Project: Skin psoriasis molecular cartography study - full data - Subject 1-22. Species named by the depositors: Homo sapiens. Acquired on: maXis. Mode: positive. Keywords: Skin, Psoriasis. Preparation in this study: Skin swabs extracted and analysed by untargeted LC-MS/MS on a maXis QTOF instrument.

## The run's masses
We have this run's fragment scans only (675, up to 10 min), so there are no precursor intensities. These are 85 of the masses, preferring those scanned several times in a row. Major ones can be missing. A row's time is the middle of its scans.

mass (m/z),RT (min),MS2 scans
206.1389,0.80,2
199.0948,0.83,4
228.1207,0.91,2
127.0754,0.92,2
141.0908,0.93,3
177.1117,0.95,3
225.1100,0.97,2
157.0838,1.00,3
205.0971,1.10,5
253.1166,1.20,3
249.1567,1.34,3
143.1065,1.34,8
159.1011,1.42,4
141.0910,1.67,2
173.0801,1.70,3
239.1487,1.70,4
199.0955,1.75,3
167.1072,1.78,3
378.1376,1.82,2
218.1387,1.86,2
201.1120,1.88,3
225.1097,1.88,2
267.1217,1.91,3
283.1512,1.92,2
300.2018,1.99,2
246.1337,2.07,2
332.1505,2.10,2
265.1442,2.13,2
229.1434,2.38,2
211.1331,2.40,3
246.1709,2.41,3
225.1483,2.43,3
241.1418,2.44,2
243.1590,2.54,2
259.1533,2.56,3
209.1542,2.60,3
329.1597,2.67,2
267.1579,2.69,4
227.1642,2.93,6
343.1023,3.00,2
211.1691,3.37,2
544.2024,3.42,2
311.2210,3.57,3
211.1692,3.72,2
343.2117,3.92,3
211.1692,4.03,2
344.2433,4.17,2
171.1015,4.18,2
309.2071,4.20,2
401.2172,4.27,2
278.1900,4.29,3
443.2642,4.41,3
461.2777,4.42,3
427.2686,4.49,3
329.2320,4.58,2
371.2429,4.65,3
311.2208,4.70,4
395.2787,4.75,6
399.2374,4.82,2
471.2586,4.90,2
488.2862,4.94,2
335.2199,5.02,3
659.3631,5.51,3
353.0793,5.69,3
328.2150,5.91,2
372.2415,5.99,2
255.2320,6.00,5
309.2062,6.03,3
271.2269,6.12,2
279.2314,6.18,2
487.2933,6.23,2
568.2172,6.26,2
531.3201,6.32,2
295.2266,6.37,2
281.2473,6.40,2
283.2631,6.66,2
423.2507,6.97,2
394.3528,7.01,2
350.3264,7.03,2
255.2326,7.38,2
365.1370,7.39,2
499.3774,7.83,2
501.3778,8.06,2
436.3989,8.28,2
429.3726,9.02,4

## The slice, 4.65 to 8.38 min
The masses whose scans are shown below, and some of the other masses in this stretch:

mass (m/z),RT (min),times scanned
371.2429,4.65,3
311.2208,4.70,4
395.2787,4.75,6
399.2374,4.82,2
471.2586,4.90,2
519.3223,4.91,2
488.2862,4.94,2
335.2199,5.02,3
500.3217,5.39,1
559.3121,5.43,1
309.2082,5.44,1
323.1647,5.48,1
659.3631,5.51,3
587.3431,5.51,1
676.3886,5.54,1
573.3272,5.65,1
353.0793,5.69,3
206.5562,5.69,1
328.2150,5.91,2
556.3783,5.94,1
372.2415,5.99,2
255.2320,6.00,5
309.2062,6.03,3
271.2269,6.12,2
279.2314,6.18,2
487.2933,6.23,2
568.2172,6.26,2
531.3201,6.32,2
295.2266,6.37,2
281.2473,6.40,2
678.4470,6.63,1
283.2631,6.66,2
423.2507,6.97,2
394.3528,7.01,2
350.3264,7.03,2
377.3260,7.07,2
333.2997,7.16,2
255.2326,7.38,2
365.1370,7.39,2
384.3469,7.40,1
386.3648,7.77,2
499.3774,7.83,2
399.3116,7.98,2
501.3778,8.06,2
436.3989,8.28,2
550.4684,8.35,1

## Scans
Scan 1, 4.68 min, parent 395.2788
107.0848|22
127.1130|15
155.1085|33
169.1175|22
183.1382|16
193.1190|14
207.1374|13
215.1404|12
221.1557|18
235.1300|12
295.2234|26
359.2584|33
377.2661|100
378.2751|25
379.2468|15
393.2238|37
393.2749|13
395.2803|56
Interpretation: Tentative composition C23H39O5+.

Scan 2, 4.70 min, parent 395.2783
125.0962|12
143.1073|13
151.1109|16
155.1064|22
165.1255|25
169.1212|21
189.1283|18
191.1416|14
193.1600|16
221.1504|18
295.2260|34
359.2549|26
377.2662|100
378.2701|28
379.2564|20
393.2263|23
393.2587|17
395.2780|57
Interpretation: Tentative composition C23H39O5+.
Fragment ions: 125.0962 C8H13O+; 143.1073 C8H15O2+; 151.1109 C10H15O+; 155.1064 C9H15O2+; 169.1212 C10H17O2+; 189.1283 C13H17O+; 191.1416 C13H19O+; 193.1600 C13H21O+; 295.2260 C18H31O3+; 359.2549 C23H35O3+; 377.2662 C23H37O4+; 395.2780 C23H39O5+ (precursor)

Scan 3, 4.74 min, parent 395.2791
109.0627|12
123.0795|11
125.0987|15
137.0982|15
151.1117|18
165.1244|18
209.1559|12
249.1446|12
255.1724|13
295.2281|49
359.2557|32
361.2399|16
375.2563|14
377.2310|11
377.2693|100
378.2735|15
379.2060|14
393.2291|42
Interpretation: Tentative composition C23H39O5+.

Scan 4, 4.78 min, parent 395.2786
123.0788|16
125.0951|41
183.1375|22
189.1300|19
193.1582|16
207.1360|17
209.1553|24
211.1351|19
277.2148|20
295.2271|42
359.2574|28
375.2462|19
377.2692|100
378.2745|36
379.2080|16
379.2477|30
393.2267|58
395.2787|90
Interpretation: Composition C23H39O5+; not identified further.
Fragment ions: 125.0951 C8H13O+; 183.1375 C11H19O2+; 193.1582 C13H21O+; 277.2148 C18H29O2+; 295.2271 C18H31O3+; 359.2574 C23H35O3+; 377.2692 C23H37O4+; 379.2477 C22H35O5+; 395.2787 C23H39O5+ (precursor)

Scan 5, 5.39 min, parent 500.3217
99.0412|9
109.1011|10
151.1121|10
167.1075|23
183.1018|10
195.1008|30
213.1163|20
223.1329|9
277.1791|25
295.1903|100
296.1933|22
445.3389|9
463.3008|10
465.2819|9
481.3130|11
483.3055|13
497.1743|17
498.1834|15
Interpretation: Fragments with one fitting formula: 109.1011 C8H13+.

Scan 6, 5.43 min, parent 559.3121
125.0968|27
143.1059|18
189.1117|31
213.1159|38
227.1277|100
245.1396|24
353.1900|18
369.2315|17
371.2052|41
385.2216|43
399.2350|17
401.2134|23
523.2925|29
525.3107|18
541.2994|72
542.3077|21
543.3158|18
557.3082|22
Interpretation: Neutral losses: H2O to 541.2994, 2 H2O to 523.2925. Fragments with one fitting formula: 125.0968 C8H13O+. Formula candidates: C29H43N4O7+, score 0.18.

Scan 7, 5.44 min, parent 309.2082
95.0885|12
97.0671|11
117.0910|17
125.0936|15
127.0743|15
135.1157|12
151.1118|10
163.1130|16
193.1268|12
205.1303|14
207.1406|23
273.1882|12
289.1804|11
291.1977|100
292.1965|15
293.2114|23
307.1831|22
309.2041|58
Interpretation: Composition C18H29O4+; not identified further. This scan alone may not settle the call.

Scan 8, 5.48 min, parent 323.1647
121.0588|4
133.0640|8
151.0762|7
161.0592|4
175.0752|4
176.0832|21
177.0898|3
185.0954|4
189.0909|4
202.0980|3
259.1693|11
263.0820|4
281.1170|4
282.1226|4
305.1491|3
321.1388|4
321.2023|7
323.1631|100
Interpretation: Tentative composition C21H23O3+. This scan alone may not settle the call.
Fragment ions: 133.0640 C9H9O+; 151.0762 C9H11O2+; 161.0592 C10H9O2+; 175.0752 C11H11O2+; 176.0832 C11H12O2+•; 177.0898 C11H13O2+; 185.0954 C13H13O+; 189.0909 C12H13O2+; 202.0980 C13H14O2+•; 281.1170 C18H17O3+; 282.1226 C18H18O3+•; 323.1631 C21H23O3+ (precursor)

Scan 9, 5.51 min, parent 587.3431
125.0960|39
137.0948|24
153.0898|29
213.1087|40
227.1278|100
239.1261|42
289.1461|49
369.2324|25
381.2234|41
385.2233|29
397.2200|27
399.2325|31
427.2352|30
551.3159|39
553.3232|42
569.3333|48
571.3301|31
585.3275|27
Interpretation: C30H51O11+; most likely C30H50O11 as [M+H]+. No structure assigned. This scan alone may not settle the call.
Fragment ions: 125.0960 C8H13O+; 137.0948 C9H13O+; 153.0898 C9H13O2+; 227.1278 C12H19O4+; 239.1261 C13H19O4+; 385.2233 C20H33O7+; 397.2200 C21H33O7+; 427.2352 C22H35O8+; 569.3333 C30H49O10+

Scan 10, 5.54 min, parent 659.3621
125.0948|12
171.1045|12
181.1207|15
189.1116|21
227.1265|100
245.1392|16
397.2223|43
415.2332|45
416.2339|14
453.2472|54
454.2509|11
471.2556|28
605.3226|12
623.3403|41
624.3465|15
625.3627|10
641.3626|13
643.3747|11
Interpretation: Tentative composition C33H55O13+.
Fragment ions: 125.0948 C8H13O+; 189.1116 C9H17O4+; 227.1265 C12H19O4+; 245.1392 C12H21O5+; 397.2223 C21H33O7+; 415.2332 C21H35O8+; 453.2472 C24H37O8+; 471.2556 C24H39O9+; 623.3403 C33H51O11+

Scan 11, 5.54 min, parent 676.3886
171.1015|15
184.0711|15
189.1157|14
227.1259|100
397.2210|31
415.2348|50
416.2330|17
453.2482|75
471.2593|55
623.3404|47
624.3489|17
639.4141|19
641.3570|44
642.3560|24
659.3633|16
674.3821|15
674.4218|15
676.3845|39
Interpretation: C33H58NO13+; most likely C33H54O13 as [M+NH4]+. No structure assigned.
Fragment ions: 171.1015 C9H15O3+; 189.1157 C12H15NO+•; 227.1259 C12H19O4+; 397.2210 C21H33O7+; 415.2348 C21H35O8+; 453.2482 C24H37O8+; 471.2593 C24H39O9+; 623.3404 C33H51O11+; 624.3489 C33H52O11+•; 641.3570 C33H53O12+; 642.3560 C33H54O12+•; 659.3633 C33H55O13+; 676.3845 C33H58NO13+ (precursor)

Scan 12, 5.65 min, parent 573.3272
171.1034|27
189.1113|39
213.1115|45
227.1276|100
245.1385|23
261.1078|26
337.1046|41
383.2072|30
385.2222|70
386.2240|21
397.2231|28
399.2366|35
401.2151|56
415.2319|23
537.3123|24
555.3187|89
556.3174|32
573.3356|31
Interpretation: Neutral losses: H2O to 555.3187. Formula candidates: C30H45N4O7+, score 0.10.

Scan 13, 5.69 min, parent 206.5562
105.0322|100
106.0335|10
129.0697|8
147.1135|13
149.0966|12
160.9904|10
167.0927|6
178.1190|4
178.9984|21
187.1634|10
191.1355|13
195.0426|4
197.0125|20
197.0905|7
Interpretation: Unassigned.

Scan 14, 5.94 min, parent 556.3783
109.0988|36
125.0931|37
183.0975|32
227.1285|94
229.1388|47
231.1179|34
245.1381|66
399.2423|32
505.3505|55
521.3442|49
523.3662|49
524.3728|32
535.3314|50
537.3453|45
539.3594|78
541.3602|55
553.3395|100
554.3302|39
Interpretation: No confident match or formula.

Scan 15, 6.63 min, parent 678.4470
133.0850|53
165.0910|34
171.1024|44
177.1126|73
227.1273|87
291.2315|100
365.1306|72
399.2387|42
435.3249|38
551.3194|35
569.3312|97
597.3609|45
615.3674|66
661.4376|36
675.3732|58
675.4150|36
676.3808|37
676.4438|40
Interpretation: No confident match or formula.

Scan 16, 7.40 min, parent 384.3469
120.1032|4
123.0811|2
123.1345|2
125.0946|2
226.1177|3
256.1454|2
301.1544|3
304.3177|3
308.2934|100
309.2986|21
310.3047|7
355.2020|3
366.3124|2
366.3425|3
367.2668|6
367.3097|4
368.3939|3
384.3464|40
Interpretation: Composition C23H46NO3+; not identified further. This scan alone may not settle the call.
Fragment ions: 308.2934 C20H38NO+; 384.3464 C23H46NO3+ (precursor)

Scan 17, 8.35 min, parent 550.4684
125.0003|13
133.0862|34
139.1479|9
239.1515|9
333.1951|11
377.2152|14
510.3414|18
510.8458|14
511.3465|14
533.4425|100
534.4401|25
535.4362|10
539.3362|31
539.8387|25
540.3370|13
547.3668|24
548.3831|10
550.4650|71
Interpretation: Neutral losses: NH3 to 533.4425. Fragments with one fitting formula: 139.1479 C10H19+.

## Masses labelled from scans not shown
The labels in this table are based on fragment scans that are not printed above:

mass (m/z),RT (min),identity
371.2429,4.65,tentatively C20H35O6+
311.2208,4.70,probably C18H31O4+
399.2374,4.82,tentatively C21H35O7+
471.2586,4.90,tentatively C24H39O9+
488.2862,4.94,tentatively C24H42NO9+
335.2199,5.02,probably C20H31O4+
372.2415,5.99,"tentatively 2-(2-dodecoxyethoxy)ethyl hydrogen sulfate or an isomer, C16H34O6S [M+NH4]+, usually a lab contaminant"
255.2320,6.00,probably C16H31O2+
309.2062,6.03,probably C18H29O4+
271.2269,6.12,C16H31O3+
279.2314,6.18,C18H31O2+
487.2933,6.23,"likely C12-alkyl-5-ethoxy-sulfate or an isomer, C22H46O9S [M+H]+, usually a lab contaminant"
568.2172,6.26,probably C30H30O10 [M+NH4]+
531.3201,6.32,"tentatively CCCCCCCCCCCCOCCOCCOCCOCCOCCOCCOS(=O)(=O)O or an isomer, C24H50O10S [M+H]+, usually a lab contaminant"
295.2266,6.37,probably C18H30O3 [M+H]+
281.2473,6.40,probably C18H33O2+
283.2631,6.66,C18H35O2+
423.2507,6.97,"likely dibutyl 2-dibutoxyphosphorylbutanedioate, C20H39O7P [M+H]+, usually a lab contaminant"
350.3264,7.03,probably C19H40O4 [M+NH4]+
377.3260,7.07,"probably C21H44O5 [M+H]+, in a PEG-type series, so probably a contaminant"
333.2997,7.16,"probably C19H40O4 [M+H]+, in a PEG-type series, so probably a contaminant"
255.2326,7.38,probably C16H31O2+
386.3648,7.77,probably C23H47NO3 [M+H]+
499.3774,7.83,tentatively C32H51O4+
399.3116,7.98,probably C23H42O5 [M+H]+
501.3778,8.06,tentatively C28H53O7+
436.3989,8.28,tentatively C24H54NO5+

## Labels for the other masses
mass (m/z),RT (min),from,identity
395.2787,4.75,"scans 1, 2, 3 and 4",tentatively C23H39O5+
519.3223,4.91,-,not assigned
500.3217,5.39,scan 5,not assigned
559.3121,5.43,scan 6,not assigned
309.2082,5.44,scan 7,probably C18H29O4+
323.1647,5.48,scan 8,tentatively C21H23O3+
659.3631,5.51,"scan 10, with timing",probably [M+H]+ of the molecule that gives 676.3886 (C33H54O13)
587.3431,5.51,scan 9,probably C30H50O11 [M+H]+
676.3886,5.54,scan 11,probably C33H54O13 [M+NH4]+
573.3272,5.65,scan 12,not assigned
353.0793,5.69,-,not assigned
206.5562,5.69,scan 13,not assigned
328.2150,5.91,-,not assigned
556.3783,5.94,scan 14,not assigned
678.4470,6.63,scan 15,not assigned
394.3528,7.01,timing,"probably [M+NH4]+ of the molecule that gives 377.3260 (C21H44O5), in a PEG-type series, so probably a contaminant"
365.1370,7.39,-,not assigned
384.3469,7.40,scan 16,probably C23H46NO3+
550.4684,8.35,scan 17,not assigned

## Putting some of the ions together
- At 5.54 min, 2 masses probably come from one molecule, C33H54O13: 676.3886 [M+NH4]+ and 659.3631 [M+H]+.
- At 7.07 min, 2 masses probably come from one molecule, C21H44O5, in a PEG-type series, so probably a contaminant: 377.3260 [M+H]+ and 394.3528 [M+NH4]+.